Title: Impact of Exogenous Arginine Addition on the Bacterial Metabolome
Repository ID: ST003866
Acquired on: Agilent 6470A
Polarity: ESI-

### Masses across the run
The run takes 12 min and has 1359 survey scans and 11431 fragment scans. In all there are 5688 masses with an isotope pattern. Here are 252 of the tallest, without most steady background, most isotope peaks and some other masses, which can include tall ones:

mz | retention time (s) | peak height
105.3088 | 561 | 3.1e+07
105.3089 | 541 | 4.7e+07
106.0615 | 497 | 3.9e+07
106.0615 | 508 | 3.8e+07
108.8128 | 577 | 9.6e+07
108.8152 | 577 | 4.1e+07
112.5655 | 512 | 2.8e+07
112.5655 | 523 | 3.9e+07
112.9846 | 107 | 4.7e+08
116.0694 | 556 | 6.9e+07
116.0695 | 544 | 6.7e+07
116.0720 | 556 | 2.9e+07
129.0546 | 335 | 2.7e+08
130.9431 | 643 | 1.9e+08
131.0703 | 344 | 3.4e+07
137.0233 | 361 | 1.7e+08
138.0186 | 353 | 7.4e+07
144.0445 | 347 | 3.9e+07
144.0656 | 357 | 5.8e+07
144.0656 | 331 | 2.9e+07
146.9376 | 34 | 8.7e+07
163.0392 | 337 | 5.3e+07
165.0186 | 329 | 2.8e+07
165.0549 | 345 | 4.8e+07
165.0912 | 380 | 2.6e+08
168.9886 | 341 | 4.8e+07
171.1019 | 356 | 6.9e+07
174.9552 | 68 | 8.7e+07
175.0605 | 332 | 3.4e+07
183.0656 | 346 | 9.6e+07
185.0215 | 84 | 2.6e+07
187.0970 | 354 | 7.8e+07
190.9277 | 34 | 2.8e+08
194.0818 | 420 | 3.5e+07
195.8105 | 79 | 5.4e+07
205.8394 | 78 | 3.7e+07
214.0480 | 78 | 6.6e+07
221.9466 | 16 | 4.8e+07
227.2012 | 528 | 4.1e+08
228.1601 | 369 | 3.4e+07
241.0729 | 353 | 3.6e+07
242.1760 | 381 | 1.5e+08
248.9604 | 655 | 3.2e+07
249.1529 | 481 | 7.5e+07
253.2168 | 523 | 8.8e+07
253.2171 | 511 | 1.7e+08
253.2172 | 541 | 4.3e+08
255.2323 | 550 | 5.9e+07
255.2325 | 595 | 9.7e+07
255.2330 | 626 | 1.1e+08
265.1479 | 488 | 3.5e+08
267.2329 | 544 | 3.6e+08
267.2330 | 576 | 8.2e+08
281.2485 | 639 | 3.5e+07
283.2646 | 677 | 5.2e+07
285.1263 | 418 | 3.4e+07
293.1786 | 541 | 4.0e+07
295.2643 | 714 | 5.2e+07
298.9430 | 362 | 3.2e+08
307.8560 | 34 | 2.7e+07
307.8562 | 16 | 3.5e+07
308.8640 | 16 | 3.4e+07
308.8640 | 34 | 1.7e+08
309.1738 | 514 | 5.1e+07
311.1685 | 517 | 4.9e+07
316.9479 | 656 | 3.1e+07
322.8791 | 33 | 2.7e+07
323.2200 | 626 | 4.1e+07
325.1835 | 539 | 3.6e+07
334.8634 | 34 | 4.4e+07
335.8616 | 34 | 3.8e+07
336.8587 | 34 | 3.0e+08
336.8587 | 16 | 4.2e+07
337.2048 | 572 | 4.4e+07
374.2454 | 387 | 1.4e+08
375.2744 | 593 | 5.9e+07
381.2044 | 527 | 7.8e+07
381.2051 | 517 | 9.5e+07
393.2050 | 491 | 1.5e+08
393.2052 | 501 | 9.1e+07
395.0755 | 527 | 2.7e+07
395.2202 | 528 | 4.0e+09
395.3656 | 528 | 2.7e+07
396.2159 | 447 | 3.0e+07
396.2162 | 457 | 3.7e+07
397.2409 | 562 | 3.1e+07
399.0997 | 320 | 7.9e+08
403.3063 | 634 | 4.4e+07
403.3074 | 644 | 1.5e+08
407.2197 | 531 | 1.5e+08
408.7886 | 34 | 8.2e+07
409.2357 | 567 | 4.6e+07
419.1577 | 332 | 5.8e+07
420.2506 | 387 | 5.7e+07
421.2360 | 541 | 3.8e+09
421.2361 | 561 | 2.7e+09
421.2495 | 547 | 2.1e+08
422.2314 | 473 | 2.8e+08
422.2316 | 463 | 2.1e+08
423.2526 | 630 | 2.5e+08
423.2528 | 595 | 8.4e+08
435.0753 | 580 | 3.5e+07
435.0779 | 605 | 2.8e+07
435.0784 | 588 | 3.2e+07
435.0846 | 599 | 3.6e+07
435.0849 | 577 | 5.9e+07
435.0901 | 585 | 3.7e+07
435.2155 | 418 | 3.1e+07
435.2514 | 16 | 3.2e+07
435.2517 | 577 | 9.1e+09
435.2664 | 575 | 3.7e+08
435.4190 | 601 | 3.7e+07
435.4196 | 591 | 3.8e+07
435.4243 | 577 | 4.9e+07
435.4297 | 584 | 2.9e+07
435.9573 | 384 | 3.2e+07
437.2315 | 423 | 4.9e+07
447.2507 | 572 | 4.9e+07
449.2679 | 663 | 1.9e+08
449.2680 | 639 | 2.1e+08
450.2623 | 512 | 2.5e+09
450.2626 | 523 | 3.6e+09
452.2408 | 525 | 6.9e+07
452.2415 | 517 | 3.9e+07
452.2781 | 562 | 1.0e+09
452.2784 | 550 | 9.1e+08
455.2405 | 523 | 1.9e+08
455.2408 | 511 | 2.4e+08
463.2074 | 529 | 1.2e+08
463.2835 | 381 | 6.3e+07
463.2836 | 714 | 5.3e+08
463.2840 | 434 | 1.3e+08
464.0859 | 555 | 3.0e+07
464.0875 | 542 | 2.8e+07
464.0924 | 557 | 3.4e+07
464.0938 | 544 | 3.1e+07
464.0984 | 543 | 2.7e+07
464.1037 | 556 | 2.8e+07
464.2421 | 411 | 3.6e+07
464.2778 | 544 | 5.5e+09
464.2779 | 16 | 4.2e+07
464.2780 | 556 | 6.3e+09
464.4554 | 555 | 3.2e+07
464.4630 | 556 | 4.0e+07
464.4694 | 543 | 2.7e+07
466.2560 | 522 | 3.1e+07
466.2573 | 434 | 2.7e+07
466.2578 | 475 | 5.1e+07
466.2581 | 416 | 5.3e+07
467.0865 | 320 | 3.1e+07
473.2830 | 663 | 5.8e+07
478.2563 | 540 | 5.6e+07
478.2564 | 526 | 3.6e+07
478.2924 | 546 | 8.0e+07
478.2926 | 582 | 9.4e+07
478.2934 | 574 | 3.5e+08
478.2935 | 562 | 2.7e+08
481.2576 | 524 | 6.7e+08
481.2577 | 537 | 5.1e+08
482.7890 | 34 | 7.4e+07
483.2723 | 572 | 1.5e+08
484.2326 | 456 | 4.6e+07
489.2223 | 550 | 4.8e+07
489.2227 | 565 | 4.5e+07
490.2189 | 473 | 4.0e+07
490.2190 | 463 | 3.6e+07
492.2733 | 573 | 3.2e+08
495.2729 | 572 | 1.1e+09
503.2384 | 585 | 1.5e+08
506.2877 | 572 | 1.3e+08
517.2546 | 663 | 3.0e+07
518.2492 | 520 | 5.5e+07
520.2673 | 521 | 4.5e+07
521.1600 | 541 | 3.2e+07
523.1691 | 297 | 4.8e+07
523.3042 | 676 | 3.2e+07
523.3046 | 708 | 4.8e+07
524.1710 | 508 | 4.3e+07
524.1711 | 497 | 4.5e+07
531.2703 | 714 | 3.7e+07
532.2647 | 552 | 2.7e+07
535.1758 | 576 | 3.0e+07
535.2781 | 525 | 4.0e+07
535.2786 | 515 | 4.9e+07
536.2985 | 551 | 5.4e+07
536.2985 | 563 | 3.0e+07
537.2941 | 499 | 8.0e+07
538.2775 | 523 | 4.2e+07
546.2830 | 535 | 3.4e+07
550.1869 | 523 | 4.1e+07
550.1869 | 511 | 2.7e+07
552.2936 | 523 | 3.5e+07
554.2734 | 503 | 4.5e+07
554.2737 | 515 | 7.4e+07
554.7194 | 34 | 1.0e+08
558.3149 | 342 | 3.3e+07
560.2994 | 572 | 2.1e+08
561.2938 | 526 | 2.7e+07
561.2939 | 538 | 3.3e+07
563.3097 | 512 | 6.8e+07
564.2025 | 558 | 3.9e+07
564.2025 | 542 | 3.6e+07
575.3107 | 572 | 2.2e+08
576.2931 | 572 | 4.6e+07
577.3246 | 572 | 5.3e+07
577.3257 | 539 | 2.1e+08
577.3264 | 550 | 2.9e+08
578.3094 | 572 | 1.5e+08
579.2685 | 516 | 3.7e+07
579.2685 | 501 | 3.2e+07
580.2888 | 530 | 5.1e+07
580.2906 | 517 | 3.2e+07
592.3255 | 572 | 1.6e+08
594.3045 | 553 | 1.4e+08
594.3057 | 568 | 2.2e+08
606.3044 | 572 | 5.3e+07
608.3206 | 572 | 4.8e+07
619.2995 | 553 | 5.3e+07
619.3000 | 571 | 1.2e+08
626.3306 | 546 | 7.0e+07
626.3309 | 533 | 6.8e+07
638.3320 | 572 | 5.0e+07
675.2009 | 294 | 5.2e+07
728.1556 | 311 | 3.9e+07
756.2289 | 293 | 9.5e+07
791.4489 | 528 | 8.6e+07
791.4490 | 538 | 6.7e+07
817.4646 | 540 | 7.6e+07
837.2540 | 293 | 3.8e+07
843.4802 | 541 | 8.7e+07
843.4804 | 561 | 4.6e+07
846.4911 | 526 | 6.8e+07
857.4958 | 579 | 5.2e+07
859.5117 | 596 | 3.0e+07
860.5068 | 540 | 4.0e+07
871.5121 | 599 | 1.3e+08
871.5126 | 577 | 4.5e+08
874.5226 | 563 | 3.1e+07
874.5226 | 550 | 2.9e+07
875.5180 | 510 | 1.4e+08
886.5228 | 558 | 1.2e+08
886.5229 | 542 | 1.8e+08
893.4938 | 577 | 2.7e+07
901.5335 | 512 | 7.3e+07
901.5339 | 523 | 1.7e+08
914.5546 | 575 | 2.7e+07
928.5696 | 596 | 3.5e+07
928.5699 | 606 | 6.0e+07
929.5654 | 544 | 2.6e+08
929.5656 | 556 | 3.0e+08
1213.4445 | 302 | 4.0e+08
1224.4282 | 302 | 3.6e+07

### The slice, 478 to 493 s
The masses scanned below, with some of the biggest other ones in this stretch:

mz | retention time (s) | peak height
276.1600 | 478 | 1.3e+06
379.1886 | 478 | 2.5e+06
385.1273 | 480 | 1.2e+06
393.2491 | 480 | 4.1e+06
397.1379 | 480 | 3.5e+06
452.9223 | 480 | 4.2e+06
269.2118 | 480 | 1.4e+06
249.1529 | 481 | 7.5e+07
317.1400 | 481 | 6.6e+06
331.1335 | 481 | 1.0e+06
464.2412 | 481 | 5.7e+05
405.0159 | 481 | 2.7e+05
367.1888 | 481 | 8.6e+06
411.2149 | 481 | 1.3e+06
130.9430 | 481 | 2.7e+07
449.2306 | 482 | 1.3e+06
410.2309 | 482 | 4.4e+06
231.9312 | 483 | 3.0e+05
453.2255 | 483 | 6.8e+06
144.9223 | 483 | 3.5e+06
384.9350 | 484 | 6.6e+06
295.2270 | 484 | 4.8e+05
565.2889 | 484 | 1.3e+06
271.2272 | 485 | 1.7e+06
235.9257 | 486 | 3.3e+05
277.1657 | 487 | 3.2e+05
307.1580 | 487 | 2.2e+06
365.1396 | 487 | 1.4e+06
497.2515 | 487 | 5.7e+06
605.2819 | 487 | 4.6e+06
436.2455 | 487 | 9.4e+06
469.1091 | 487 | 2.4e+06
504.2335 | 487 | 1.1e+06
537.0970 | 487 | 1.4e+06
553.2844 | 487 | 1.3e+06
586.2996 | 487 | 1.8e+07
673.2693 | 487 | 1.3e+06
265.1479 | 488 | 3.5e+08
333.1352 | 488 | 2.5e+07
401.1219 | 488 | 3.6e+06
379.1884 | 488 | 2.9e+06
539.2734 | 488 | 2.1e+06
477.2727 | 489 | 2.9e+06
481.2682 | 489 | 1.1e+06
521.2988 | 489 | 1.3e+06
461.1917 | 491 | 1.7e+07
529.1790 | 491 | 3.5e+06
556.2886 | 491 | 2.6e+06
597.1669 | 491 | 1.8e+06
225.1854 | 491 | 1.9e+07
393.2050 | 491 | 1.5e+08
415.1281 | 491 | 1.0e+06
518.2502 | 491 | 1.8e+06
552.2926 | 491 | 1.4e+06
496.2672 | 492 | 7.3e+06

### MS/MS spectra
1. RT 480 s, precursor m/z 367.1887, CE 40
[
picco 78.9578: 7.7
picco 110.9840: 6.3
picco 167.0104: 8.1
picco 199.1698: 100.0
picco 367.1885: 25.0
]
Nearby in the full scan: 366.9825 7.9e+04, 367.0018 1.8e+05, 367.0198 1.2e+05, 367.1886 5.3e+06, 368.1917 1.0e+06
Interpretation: Likely formula C16H33O7P ([M-H]-, ion C16H32O7P-). Likely class: Glycerophospholipids.
Candidates for C16H33O7P [M-H]-, with the chance of each: CCCCCCCCCCCC(=O)OCC(O)COP(=O)(O)OC (in silico) 0.14 | (2-methoxy-3-phosphonooxypropyl) dodecanoate, CCCCCCCCCCCC(=O)OCC(COP(=O)(O)O)OC 0.08 | CCCCCCCCCCCC(=O)OC(CO)COP(=O)(O)OC (in silico) 0.05 | something else 0.73
Peak assignments: 367.1885 = precursor | 199.1698 = C12H23O2- | 167.0104 = C4H8O5P- | 110.9840 = CH4O4P- | 78.9578 = O3P-

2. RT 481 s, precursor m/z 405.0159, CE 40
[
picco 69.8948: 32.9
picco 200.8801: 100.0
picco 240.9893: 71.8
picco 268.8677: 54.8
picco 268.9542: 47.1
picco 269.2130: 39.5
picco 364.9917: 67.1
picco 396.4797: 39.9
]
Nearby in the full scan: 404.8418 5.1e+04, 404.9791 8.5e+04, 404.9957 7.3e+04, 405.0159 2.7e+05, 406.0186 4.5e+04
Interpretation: Likely inorganic or metal-containing ion. A better scan would help confirm this.

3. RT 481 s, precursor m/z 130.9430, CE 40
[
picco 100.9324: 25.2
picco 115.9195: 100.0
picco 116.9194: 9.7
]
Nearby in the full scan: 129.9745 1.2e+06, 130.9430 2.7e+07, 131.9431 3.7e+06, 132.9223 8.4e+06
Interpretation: Likely inorganic or metal-containing ion.

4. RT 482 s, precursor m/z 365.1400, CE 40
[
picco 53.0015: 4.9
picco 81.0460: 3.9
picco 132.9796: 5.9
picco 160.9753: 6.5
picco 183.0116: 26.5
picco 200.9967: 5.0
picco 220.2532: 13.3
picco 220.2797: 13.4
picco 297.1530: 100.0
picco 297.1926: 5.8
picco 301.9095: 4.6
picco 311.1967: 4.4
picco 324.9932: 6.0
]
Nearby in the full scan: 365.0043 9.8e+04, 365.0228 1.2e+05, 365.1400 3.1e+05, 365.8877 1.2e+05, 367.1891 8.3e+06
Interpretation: Ion formula probably C17H26NaO5S-. This ion alone may not settle the call. The spectrum may be mixed.
Peak assignments: 297.1530 = C16H25O3S- loss of CHNaO2 | 183.0116 = C8H7O3S- | 53.0015 = CH2NaO-

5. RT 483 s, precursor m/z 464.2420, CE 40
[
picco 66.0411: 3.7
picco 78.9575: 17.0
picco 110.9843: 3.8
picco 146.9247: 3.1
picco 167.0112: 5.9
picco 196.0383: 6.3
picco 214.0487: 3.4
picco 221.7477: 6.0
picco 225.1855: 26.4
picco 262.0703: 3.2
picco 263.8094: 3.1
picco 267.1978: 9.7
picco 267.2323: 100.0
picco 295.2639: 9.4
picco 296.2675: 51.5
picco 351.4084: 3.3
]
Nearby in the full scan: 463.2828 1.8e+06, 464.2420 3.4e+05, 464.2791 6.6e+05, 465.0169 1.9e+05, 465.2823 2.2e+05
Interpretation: Tentatively CCCCC=CCCCCCCCC(=O)OCC(O)COP(=O)(O)OCCNC(C)=O or a related isomer (C21H40NO8P, [M-H]-). The spectrum may be mixed.
Candidates for C21H40NO8P [M-H]-, with the chance of each: CCCCC=CCCCCCCCC(=O)OCC(O)COP(=O)(O)OCCNC(C)=O 0.21 | CCCCC=CCCCCCCCC(=O)NCCOP(=O)(O)OCC(O)COC(C)=O 0.03 | something else 0.76
Peak assignments: 295.2639 = C19H35O2- | 267.2323 = C17H31O2- | 225.1855 = C14H25O2- | 167.0112 = C4H8O5P- | 78.9575 = O3P-

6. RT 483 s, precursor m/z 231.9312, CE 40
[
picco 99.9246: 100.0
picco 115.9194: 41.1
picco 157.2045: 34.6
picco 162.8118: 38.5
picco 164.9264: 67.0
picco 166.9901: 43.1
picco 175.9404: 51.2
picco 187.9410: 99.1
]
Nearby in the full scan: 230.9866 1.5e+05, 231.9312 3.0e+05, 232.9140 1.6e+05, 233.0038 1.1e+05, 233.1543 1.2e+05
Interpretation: Likely inorganic or metal-containing ion.

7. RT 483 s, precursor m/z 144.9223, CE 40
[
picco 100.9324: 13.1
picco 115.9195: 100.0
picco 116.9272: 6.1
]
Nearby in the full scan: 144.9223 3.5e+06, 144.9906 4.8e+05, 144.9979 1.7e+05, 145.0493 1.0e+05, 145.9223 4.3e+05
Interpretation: Likely inorganic or metal-containing ion.

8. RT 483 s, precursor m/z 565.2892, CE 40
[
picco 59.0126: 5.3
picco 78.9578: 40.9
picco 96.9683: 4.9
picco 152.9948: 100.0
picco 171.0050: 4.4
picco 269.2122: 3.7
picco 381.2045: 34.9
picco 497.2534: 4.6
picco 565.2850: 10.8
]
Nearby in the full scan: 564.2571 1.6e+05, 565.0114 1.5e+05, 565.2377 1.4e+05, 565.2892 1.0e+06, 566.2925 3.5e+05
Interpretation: Formula candidates: C30H46O8P-, score 0.24; C25H46N2O10P-, score 0.08.

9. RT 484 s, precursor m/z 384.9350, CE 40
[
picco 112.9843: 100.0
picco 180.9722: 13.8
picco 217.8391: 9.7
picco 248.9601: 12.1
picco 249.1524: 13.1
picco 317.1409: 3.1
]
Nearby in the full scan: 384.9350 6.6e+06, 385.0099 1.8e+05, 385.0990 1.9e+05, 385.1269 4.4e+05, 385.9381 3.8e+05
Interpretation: Reads as salt cluster ion (C6O6F9Na2-).

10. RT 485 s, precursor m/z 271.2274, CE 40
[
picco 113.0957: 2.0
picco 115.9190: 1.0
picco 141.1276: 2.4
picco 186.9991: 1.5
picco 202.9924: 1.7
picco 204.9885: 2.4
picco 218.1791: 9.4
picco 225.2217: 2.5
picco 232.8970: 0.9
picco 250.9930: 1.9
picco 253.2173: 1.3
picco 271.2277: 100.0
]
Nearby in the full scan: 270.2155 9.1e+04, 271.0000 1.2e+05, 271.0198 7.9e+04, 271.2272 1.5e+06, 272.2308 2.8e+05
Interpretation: The ion is C16H31O3-.

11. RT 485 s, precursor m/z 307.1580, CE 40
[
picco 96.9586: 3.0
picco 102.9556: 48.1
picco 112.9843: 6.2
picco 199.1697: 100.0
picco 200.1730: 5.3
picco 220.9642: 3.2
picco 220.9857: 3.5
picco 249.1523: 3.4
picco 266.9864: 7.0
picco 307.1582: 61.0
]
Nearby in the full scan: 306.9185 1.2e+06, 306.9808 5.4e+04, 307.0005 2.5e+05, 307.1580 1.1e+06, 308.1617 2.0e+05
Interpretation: Ion formula probably C14H27O5S-. The spectrum may be mixed.
Peak assignments: 307.1582 = precursor | 199.1697 = C12H23O2-

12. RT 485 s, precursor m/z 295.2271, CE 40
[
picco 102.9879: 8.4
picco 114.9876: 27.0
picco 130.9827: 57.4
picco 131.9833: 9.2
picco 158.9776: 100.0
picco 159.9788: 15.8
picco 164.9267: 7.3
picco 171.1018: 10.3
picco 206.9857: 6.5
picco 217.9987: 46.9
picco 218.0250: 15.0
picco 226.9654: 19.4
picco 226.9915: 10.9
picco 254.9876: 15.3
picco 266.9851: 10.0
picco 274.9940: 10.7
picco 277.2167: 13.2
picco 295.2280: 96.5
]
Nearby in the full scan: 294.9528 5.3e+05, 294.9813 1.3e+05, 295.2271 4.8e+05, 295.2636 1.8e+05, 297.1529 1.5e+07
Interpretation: Ion formula probably C18H31O3-. Much of the strong signal is not assigned to this ion. The spectrum may be mixed.

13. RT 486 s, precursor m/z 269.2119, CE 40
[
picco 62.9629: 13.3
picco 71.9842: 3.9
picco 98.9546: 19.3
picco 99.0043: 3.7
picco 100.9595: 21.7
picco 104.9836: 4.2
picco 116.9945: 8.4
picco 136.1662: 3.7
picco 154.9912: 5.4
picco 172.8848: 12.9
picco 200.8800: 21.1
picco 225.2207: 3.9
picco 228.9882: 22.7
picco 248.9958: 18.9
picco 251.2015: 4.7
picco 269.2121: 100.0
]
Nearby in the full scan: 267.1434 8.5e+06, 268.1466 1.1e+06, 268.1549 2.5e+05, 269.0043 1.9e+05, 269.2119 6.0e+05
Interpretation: Ion formula probably C16H29O3-. May be an in-source fragment.

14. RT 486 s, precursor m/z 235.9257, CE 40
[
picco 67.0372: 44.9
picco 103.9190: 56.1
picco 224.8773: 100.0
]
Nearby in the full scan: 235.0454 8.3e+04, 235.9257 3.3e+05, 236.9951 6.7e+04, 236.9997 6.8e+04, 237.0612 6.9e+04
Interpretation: Likely inorganic or metal-containing ion. A better scan would help confirm this.

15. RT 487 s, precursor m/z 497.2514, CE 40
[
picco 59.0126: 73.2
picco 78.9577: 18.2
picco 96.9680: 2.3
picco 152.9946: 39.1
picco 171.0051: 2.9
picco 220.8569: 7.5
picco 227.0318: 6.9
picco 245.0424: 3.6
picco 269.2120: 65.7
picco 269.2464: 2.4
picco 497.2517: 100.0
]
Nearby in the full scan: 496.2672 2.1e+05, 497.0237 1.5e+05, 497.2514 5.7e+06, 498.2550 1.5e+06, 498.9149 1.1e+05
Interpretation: Ion formula probably C22H42O10P-.
Peak assignments: 497.2517 = precursor | 269.2120 = C16H29O3- | 227.0318 = C6H12O7P- | 171.0051 = C3H8O6P- | 152.9946 = C3H6O5P- | 78.9577 = O3P- | 59.0126 = C2H3O2-

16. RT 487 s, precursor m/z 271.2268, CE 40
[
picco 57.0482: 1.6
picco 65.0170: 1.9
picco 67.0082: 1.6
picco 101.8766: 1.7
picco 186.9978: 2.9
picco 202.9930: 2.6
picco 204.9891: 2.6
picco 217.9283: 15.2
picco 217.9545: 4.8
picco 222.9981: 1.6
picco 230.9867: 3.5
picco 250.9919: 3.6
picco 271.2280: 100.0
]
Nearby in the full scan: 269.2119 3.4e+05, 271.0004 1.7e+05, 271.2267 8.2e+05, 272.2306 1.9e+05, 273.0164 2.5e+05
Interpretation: The ion is C16H31O3-. A better scan would help confirm this.

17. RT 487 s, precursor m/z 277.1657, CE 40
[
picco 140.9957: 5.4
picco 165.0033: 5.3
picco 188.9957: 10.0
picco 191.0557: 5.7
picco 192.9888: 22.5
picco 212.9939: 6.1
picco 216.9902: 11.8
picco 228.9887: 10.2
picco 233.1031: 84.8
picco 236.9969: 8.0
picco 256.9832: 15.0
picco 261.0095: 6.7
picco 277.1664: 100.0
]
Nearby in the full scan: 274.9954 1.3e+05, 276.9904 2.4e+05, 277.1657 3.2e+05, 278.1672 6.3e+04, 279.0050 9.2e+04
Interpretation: Formula candidates: C13H25O6-, score 0.29.

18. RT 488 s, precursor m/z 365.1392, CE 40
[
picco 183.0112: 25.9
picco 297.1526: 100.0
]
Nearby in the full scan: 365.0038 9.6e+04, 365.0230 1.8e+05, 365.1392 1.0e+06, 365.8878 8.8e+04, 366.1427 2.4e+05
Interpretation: Ion formula probably C17H26NaO5S-. This ion alone may not settle the call.
Peak assignments: 297.1526 = C16H25O3S- loss of CHNaO2 | 183.0112 = C8H7O3S-

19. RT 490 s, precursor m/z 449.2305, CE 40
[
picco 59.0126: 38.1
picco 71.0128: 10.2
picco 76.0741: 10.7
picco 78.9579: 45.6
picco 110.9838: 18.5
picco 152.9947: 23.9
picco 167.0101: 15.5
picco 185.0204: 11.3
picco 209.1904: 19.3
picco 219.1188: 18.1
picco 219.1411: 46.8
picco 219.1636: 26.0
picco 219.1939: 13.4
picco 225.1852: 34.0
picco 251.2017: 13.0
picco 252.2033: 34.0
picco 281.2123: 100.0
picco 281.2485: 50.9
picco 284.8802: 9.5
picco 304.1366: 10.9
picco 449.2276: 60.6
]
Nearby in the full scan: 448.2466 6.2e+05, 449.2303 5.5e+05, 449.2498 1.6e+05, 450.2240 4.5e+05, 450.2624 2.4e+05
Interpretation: Ion formula probably C21H38O8P-. This ion alone may not settle the call.
Peak assignments: 449.2276 = precursor | 281.2485 = C18H33O2- | 225.1852 = C14H25O2- | 219.1939 = C12H27O3- | 209.1904 = C14H25O- | 185.0204 = C4H10O6P- | 167.0101 = C4H8O5P- | 152.9947 = C3H6O5P- | 110.9838 = CH4O4P- | 78.9579 = O3P- | 71.0128 = C3H3O2- | 59.0126 = C2H3O2-

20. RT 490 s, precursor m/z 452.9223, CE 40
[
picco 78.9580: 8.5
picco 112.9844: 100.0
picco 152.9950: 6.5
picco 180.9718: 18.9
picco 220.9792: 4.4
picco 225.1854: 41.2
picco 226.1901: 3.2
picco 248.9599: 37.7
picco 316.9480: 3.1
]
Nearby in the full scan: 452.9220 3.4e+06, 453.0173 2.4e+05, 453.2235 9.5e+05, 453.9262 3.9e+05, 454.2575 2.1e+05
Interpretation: Reads as salt cluster ion (C7H7O14Na6-).

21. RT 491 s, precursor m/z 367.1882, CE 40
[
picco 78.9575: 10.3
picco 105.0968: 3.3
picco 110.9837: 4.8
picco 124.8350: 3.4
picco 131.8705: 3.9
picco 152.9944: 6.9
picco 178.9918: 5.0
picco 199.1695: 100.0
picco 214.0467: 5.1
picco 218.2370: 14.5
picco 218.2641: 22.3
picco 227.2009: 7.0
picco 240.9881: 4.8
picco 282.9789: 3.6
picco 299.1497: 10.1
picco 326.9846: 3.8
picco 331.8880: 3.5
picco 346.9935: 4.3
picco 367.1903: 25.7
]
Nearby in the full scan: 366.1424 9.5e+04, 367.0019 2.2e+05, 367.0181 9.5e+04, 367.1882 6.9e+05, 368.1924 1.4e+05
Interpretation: Likely formula C16H33O7P ([M-H]-, ion C16H32O7P-). A better scan would help confirm this.
Candidates for C16H33O7P [M-H]-, with the chance of each: CCCCCCCCCCCC(=O)OCC(O)COP(=O)(O)OC (in silico) 0.12 | (2-methoxy-3-phosphonooxypropyl) dodecanoate, CCCCCCCCCCCC(=O)OCC(COP(=O)(O)O)OC 0.06 | CCCCCCCCCCCC(=O)OC(CO)COP(=O)(O)OC (in silico) 0.04 | something else 0.78
Peak assignments: 367.1903 = precursor | 227.2009 = C14H27O2- | 199.1695 = C12H23O2- | 152.9944 = C3H6O5P- | 110.9837 = CH4O4P- | 78.9575 = O3P-

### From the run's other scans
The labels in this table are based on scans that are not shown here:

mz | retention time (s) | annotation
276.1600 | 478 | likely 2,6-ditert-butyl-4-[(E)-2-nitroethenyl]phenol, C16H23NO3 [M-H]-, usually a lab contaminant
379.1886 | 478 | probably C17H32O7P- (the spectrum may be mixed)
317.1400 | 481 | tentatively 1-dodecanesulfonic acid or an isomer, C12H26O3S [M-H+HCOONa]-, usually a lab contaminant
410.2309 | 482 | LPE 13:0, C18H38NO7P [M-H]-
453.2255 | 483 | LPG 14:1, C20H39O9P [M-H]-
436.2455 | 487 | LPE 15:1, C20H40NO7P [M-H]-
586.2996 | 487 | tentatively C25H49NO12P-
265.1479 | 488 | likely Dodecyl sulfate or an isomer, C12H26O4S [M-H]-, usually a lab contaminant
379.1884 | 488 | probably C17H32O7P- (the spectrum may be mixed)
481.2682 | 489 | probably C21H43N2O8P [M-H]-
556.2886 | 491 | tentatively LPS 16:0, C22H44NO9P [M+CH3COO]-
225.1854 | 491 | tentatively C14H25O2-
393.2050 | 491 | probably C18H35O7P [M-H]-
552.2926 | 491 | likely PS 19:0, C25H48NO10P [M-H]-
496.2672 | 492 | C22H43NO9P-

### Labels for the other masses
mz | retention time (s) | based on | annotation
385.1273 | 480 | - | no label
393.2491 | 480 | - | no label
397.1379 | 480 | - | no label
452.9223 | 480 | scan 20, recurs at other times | probably a salt cluster ion (perhaps background, or a peak's tail)
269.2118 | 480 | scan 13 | tentatively C16H29O3-
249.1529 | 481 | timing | probably [M-H]- of the molecule that gives 317.1400 (tentatively 1-dodecanesulfonic acid or an isomer), usually a lab contaminant
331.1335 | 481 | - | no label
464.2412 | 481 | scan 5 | tentatively CCCCC=CCCCCCCCC(=O)OCC(O)COP(=O)(O)OCCNC(C)=O or an isomer, C21H40NO8P [M-H]- (the spectrum may be mixed)
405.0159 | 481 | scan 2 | probably an inorganic or metal-containing ion
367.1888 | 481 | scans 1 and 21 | probably C16H33O7P [M-H]-
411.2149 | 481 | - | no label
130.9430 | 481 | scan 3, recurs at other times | probably an inorganic or metal-containing ion (perhaps background, or a peak's tail)
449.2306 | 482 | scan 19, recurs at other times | tentatively C21H38O8P- (perhaps background, or a peak's tail)
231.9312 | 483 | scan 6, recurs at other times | probably an inorganic or metal-containing ion (perhaps background, or a peak's tail)
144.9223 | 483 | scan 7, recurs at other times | probably an inorganic or metal-containing ion (perhaps background, or a peak's tail)
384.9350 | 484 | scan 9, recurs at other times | probably a salt cluster ion (perhaps background, or a peak's tail)
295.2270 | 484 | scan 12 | tentatively C18H31O3- (the spectrum may be mixed)
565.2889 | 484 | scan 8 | no label
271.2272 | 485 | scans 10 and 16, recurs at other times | probably C16H31O3- (perhaps background, or a peak's tail)
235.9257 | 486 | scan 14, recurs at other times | probably an inorganic or metal-containing ion (perhaps background, or a peak's tail)
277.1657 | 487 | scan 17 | no label
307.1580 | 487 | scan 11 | tentatively C14H27O5S- (the spectrum may be mixed)
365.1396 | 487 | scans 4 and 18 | tentatively C17H26NaO5S- (the spectrum may be mixed)
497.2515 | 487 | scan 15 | tentatively C22H42O10P-
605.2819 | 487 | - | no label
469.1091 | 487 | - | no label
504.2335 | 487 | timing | probably [M-H+HCOONa]- of the molecule that gives 436.2455 (LPE 15:1)
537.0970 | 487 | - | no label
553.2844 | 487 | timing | probably [2M+Na-2H]- of the molecule that gives 265.1479 (likely Dodecyl sulfate or an isomer), usually a lab contaminant
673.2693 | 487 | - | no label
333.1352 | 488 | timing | probably [M-H+HCOONa]- of the molecule that gives 265.1479 (likely Dodecyl sulfate or an isomer), usually a lab contaminant
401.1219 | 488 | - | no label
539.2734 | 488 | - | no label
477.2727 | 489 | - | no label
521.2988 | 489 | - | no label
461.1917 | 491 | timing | probably [M-H+HCOONa]- of the molecule that gives 393.2050 (C18H35O7P)
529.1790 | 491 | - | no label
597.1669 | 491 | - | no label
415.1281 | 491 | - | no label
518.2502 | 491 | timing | probably [M+Na-2H]- of the molecule that gives 556.2886 (tentatively LPS 16:0)

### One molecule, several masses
- At 481 s, 2 masses probably come from one molecule, tentatively 1-dodecanesulfonic acid or an isomer (C12H26O3S), usually a lab contaminant: 317.1400 [M-H+HCOONa]- and 249.1529 [M-H]-.
- At 487 s, 2 masses probably come from one molecule, LPE 15:1 (C20H40NO7P): 436.2455 [M-H]- and 504.2335 [M-H+HCOONa]-.
- At 488 s, 3 masses probably come from one molecule, likely Dodecyl sulfate or an isomer (C12H26O4S), usually a lab contaminant: 265.1479 [M-H]-, 333.1352 [M-H+HCOONa]- and 553.2844 [2M+Na-2H]-.
- At 491 s, 2 masses probably come from one molecule, tentatively LPS 16:0 (C22H44NO9P): 556.2886 [M+CH3COO]- and 518.2502 [M+Na-2H]-.
- At 491 s, 2 masses probably come from one molecule, C18H35O7P: 393.2050 [M-H]- and 461.1917 [M-H+HCOONa]-.